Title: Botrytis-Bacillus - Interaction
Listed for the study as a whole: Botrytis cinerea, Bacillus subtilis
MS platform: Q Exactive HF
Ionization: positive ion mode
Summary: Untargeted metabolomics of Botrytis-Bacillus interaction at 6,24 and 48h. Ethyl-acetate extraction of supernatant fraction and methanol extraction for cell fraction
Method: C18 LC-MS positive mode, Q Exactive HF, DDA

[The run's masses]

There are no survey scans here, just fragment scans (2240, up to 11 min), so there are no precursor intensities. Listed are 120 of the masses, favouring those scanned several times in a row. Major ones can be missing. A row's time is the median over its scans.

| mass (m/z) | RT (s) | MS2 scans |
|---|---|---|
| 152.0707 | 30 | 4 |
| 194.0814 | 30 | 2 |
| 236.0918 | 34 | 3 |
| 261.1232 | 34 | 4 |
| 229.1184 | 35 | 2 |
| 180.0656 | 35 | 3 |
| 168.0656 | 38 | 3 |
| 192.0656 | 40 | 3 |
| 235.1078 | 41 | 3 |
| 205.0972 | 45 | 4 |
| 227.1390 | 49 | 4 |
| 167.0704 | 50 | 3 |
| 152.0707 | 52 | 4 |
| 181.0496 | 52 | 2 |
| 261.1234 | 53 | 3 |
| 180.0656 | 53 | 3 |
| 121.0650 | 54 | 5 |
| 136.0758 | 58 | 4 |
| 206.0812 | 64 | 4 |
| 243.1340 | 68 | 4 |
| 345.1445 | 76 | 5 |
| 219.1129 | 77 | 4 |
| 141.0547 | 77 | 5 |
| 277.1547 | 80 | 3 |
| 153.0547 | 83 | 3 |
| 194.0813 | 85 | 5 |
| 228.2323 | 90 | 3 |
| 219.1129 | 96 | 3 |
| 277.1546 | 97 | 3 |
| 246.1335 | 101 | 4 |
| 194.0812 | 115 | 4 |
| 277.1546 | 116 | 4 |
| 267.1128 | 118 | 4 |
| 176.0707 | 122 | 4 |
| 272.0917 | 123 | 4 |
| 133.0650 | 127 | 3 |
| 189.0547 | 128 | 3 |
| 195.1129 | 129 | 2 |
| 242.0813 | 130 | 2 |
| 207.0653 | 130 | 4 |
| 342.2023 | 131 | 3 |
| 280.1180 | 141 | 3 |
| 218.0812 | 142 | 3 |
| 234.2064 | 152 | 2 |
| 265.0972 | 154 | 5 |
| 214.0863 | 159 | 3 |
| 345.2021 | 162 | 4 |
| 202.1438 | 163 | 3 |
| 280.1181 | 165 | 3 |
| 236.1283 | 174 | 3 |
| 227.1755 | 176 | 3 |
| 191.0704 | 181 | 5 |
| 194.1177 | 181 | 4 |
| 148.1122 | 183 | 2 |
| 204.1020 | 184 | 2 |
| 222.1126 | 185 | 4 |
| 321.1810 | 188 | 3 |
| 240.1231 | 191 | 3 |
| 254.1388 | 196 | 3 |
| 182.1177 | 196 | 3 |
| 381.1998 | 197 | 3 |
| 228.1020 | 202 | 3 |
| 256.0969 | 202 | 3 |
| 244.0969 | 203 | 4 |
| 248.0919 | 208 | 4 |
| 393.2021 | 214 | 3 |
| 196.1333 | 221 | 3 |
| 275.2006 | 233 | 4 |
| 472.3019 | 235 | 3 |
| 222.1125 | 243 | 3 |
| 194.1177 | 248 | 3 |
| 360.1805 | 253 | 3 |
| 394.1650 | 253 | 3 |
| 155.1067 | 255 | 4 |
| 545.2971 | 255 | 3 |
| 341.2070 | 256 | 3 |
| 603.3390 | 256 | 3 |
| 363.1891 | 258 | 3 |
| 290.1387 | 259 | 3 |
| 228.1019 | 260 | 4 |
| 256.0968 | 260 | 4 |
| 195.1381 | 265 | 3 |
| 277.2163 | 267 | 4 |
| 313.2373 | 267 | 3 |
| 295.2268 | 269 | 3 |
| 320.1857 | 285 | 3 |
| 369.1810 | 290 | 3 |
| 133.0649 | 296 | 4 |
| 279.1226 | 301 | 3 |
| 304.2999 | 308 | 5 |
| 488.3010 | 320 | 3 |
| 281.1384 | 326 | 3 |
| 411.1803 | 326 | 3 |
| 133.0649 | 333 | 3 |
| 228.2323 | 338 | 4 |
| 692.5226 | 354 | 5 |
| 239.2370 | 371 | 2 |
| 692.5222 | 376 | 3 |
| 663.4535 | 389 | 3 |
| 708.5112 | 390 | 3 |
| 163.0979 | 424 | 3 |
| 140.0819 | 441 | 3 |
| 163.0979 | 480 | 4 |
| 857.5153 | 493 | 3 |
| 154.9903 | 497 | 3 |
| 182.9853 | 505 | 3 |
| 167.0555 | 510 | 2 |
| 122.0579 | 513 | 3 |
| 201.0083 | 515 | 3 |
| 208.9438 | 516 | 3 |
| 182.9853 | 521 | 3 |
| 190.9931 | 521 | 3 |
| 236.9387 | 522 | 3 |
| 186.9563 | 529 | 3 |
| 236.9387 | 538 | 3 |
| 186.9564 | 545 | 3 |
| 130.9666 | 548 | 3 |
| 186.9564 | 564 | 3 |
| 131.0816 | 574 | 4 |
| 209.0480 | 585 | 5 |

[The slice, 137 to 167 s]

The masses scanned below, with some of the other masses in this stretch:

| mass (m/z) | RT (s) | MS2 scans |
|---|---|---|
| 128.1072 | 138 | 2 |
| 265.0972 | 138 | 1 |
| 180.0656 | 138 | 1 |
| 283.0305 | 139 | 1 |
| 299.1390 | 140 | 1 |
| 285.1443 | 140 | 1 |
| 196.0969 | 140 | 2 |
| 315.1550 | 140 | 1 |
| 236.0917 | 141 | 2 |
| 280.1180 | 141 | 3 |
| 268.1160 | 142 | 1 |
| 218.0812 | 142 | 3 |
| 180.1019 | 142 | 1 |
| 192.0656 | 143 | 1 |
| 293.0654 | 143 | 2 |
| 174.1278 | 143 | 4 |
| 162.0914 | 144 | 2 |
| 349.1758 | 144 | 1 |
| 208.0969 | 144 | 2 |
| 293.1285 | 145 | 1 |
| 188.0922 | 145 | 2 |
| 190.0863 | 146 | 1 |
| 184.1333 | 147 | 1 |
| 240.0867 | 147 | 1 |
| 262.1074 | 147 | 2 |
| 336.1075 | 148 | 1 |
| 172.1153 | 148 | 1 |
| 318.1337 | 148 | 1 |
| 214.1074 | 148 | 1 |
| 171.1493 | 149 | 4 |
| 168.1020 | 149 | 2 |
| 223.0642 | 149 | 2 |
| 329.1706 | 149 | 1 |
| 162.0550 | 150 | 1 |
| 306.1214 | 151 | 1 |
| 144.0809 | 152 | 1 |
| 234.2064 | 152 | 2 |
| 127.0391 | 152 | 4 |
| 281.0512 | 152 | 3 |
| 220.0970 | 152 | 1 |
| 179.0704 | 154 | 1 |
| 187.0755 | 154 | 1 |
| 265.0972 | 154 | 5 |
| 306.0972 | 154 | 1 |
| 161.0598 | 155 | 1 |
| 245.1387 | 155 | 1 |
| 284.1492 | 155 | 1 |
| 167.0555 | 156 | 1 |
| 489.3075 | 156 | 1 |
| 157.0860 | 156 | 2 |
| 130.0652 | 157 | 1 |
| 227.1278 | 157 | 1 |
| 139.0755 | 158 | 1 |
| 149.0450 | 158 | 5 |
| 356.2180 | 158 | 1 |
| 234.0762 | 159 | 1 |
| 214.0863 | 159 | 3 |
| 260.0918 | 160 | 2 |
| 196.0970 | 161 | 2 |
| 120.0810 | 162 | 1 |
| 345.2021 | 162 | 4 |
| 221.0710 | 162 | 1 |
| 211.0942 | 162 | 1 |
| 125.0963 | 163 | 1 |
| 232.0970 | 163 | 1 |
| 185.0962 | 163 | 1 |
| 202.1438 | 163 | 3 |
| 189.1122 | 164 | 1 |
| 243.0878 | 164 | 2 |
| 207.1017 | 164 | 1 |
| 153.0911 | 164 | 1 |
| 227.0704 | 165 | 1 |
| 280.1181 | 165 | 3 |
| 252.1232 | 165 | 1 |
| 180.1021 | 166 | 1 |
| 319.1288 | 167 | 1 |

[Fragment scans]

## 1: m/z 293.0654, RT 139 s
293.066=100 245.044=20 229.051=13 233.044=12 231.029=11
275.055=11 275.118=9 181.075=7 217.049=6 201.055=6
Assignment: Mass differences fit H2O to 275.055, C2H4O2 to 233.044, CH2O2 + H2O to 229.051. Formula: undetermined. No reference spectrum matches.

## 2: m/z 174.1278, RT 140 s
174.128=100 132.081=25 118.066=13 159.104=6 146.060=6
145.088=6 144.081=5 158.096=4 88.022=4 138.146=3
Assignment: Mass differences fit C3H6 to 132.081, C4H8 to 118.066. [M+H]+ of C12H15N; best candidate, uncertain: 2,2,4-Trimethyl-1,2-dihydroquinoline, CC1=CC(C)(C)Nc2ccccc21.
Ranked candidates for C12H15N [M+H]+: 2,2,4-Trimethyl-1,2-dihydroquinoline, CC1=CC(C)(C)Nc2ccccc21: 0.64; not listed: 0.36

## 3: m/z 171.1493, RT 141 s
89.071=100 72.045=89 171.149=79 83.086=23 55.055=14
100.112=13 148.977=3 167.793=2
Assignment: Ion C9H19N2O+, likely [M+H]+ of C9H18N2O; structure open.
Ranked candidates for C9H18N2O [M+H]+: 3-Cyclohexyl-1,1-dimethylurea, CN(C)C(=O)NC1CCCCC1: 0.28; not listed: 0.72

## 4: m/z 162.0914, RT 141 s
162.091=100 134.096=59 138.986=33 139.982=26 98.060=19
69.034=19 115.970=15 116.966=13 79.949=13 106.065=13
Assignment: The ion is C10H12NO+.

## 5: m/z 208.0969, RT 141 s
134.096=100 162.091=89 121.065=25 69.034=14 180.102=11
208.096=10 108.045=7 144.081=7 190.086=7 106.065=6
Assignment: The ion is C11H14NO3+.
Ranked candidates for C11H13NO3 [M+H]+: CC(C)C1C(=O)OCc2ccc(C=O)n21: 0.15; not listed: 0.85

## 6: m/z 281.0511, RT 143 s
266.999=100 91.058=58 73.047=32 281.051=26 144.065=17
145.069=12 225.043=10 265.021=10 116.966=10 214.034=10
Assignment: Likely siloxane background ion.

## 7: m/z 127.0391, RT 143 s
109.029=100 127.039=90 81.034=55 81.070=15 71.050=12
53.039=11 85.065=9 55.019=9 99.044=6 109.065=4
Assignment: The ion is C6H7O3+.

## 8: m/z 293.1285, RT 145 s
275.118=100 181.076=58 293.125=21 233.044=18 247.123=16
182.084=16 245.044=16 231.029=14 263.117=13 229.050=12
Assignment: The ion is C18H17N2O2+.

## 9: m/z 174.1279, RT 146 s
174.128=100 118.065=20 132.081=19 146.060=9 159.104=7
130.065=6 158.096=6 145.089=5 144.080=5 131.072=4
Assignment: Mass differences fit C3H6 to 132.081, C4H8 to 118.065. Likely 2,2,4-Trimethyl-1,2-dihydroquinoline, CC1=CC(C)(C)Nc2ccccc21 (C12H15N, [M+H]+). Likely class: Quinolines and derivatives.
Ranked candidates for C12H15N [M+H]+: 2,2,4-Trimethyl-1,2-dihydroquinoline, CC1=CC(C)(C)Nc2ccccc21: 0.84; not listed: 0.16

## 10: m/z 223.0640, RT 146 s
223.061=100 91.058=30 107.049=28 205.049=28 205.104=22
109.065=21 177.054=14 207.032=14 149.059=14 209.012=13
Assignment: Likely siloxane background ion. This scan alone may not settle the call.

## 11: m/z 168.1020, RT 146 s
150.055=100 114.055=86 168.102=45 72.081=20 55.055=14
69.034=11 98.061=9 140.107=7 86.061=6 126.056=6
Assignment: The ion is C9H14NO2+.
Ranked candidates for C9H15NO3 [M+H-H2O]+: 1-(2-hydroxybutyl)-3-methylpyrrolidine-2,5-dione, CCC(O)CN1C(=O)CC(C)C1=O: 0.13; CC1CC(=O)N(C(C)(C)CO)C1=O: 0.03; not listed: 0.84

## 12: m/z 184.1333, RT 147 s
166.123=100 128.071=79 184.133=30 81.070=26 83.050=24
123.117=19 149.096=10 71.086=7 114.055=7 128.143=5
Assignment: Ion C10H18NO2+, likely [M+H]+ of C10H17NO2; structure open.

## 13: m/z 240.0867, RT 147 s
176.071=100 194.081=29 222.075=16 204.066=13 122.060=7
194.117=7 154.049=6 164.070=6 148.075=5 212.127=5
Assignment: Ion C11H14NO5+, likely [M+H]+ of C11H13NO5; structure open.

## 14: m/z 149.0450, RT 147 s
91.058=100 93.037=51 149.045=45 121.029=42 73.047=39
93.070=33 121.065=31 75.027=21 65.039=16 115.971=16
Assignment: Formula: undetermined. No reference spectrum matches.

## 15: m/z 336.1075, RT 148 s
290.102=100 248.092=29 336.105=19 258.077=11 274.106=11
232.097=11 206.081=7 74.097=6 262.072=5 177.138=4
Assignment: Ion C16H18NO7+, likely [M+H]+ of C16H17NO7; structure open.
Ranked candidates for C16H17NO7 [M+H]+: Salfredin A7, CC(C(=O)O)C1Cc2c(cc3c(c2O)CN(C(C)C(=O)O)C3=O)O1: 0.19; not listed: 0.81

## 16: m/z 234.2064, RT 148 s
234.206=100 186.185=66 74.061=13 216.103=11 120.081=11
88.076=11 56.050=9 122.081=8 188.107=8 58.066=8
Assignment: [M+H]+ of C12H27NO3; best candidate, uncertain: N,N-bis(2-hydroxyethyl)octan-1-amine oxide, CCCCCCCC[N+]([O-])(CCO)CCO. Likely class: Organonitrogen compounds.
Ranked candidates for C12H27NO3 [M+H]+: N,N-bis(2-hydroxyethyl)octan-1-amine oxide, CCCCCCCC[N+]([O-])(CCO)CCO: 0.50; CCCCC(CC)C[N+]([O-])(CCO)CCO (in silico): 0.03; not listed: 0.47

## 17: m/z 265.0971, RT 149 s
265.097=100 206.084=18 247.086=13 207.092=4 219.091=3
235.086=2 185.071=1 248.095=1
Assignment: Mass differences fit H2O to 247.086, CH2O to 235.086, CH2O2 to 219.091. Likely Perlolyrine, OCc1ccc(-c2nccc3c2[nH]c2ccccc23)o1 (C16H12N2O2, [M+H]+).
Ranked candidates for C16H12N2O2 [M+H]+: Perlolyrine, OCc1ccc(-c2nccc3c2[nH]c2ccccc23)o1: 0.74; not listed: 0.26

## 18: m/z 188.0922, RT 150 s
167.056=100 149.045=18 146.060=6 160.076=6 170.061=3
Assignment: Likely siloxane background ion.

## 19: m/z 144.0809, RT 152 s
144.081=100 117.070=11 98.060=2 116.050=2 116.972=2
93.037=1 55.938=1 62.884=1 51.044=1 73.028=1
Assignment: The ion is C10H10N+.

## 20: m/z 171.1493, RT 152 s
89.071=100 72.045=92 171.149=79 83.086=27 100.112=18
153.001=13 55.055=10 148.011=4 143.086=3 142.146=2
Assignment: Ion C9H19N2O+, likely [M+H]+ of C9H18N2O; structure open.
Ranked candidates for C9H18N2O [M+H]+: 3-Cyclohexyl-1,1-dimethylurea, CN(C)C(=O)NC1CCCCC1: 0.28; not listed: 0.72

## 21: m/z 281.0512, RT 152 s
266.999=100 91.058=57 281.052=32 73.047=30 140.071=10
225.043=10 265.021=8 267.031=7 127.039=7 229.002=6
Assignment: Likely siloxane background ion.

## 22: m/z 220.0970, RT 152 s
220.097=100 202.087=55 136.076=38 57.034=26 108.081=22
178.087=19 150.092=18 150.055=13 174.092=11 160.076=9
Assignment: The ion is C12H14NO3+.

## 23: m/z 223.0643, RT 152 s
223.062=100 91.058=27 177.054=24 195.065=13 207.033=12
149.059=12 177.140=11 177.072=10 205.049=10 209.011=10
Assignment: Likely metal adduct ion. This scan alone may not settle the call.

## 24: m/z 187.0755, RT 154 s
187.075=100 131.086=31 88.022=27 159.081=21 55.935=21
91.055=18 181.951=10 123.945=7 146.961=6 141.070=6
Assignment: Mass differences fit CO to 159.081, CH2O2 to 141.070. Best ion formula, uncertain: C12H11O2+.

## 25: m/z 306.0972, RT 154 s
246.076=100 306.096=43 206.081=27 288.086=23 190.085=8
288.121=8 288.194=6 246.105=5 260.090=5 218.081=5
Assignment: Mass differences fit H2O to 288.086, C2H4O2 to 246.076. Formula: undetermined. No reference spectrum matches.

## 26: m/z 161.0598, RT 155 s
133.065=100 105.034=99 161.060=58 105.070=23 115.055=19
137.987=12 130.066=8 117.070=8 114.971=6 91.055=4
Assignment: Mass differences fit CO to 133.065, CH2O2 to 115.055. Ion C10H9O2+, likely [M+H]+ of C10H8O2; structure open.

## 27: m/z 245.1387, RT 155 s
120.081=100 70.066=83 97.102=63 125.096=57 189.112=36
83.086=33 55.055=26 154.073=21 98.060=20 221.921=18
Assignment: Mass differences fit C6H10O5 to 83.086. Small ions: 125.096 C8H13O+, 120.081 C8H10N+, 97.102 C7H13+, 83.086 C6H11+, 70.066 C4H8N+. Commonly read as 120.081 (phenylalanine immonium), 70.066 (proline immonium), though other structures fit. Formula: undetermined. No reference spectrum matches.

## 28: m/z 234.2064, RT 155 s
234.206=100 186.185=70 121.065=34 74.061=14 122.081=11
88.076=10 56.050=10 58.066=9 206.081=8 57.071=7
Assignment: Best ion formula, uncertain: C12H28NO3+.
Ranked candidates for C12H28NO3 [M]+: CCCCCCCC[N+](O)(CCO)CCO (in silico): 0.07; CCCCCCCC[N+](CO)(CO)CCO (in silico): 0.03; not listed: 0.90

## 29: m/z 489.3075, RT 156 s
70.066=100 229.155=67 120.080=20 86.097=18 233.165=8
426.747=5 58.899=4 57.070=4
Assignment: Ion C26H41N4O5+, likely [M+H]+ of C26H40N4O5; structure open. Likely class: Polypeptides.

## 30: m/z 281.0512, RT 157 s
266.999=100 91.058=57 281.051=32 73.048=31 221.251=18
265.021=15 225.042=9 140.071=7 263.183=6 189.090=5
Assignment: Likely siloxane background ion.

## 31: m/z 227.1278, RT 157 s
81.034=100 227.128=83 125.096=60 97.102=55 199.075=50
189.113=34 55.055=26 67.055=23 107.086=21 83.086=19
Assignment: Small ions: 125.096 C8H13O+, 107.086 C8H11+, 97.102 C7H13+, 83.086 C6H11+, 81.034 C5H5O+. Formula: undetermined. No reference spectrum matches.

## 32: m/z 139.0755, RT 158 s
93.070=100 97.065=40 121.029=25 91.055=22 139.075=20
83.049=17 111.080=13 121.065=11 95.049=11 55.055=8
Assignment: Ion C8H11O2+, likely [M+H]+ of C8H10O2; structure open.

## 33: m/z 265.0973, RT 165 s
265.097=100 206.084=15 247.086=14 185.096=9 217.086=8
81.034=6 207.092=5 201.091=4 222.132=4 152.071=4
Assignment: Ion C16H13N2O2+, likely [M+H]+ of C16H12N2O2; structure open.

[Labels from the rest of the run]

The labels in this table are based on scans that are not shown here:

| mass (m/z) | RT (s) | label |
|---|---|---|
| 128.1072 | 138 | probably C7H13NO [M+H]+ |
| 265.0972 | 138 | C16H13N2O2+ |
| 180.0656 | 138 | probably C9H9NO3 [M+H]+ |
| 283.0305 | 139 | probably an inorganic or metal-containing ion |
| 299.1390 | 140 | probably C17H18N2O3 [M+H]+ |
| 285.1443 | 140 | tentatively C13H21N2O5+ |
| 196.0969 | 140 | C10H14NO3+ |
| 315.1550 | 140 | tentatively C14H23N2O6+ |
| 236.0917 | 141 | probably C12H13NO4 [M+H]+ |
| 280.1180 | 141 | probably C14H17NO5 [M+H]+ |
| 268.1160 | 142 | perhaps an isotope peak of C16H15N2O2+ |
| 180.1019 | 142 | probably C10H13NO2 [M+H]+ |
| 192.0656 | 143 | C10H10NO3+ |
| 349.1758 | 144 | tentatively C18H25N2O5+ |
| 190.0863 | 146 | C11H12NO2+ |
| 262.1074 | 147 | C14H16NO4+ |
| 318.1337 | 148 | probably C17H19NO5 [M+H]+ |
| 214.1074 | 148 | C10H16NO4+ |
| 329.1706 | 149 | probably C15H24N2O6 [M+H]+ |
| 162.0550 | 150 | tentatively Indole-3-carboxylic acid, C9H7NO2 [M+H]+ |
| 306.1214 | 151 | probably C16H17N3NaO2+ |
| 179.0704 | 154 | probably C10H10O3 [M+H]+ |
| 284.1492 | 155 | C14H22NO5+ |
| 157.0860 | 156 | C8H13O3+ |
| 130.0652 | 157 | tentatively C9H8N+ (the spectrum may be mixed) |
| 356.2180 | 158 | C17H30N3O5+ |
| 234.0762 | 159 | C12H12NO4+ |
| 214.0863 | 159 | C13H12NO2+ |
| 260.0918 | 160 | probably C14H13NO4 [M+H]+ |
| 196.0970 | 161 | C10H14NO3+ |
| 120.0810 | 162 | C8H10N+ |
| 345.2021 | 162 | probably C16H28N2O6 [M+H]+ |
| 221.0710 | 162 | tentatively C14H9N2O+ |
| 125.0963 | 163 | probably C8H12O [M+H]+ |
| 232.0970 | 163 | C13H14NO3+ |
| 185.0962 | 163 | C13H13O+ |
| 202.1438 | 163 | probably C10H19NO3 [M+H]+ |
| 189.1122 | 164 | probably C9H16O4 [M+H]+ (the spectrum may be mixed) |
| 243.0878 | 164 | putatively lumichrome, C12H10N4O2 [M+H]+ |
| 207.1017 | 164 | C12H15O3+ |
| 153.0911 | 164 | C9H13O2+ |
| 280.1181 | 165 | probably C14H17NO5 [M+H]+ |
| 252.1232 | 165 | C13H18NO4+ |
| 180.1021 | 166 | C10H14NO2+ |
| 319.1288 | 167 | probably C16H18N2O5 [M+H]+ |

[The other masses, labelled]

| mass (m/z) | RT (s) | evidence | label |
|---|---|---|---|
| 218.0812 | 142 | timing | probably [M+H-H2O]+ of the molecule that gives 236.0917 (C12H13NO4) |
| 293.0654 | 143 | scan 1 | no label |
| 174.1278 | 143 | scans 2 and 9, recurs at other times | likely 2,2,4-Trimethyl-1,2-dihydroquinoline, C12H15N [M+H]+, usually a lab contaminant (perhaps background, or a peak's tail) |
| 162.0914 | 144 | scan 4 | C10H12NO+ |
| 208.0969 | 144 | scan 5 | C11H14NO3+ |
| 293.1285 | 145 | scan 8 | C18H17N2O2+ |
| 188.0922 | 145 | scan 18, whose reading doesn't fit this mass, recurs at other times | no label (perhaps background, or a peak's tail) |
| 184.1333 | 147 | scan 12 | probably C10H17NO2 [M+H]+ |
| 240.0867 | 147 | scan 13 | probably C11H13NO5 [M+H]+ |
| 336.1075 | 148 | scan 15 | probably C16H17NO7 [M+H]+ |
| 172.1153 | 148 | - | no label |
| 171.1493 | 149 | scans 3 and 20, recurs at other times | probably C9H18N2O [M+H]+ (perhaps background, or a peak's tail) |
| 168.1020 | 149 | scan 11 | C9H14NO2+ |
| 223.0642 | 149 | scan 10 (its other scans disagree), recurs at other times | probably a siloxane background ion (perhaps background, or a peak's tail) |
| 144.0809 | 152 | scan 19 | C10H10N+ |
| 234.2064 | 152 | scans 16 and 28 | tentatively N,N-bis(2-hydroxyethyl)octan-1-amine oxide, C12H27NO3 [M+H]+, usually a lab contaminant |
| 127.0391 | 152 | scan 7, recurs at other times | C6H7O3+ (perhaps background, or a peak's tail) |
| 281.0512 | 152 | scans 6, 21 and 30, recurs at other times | probably a siloxane background ion (perhaps background, or a peak's tail) |
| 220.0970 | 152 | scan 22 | C12H14NO3+ |
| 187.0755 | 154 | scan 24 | tentatively C12H11O2+ |
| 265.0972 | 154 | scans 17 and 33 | likely Perlolyrine, C16H12N2O2 [M+H]+ |
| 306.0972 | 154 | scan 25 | no label |
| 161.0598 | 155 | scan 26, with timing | probably [M+H-H2O]+ of the molecule that gives 179.0704 (C10H10O3) |
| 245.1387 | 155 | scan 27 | no label |
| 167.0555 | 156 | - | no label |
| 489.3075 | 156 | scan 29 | probably C26H40N4O5 [M+H]+ |
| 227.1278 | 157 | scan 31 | no label |
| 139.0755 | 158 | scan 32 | probably C8H10O2 [M+H]+ |
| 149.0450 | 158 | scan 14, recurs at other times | no label (perhaps background, or a peak's tail) |
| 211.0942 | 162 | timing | probably [M+Na]+ of the molecule that gives 189.1122 (C9H16O4) |
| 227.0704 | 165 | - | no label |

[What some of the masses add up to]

- At 141 s, 2 masses probably come from one molecule, C12H13NO4: 236.0917 [M+H]+ and 218.0812 [M+H-H2O]+.
- At 154 s, 2 masses probably come from one molecule, C10H10O3: 179.0704 [M+H]+ and 161.0598 [M+H-H2O]+.
- At 164 s, 2 masses probably come from one molecule, C9H16O4: 189.1122 [M+H]+ and 211.0942 [M+Na]+.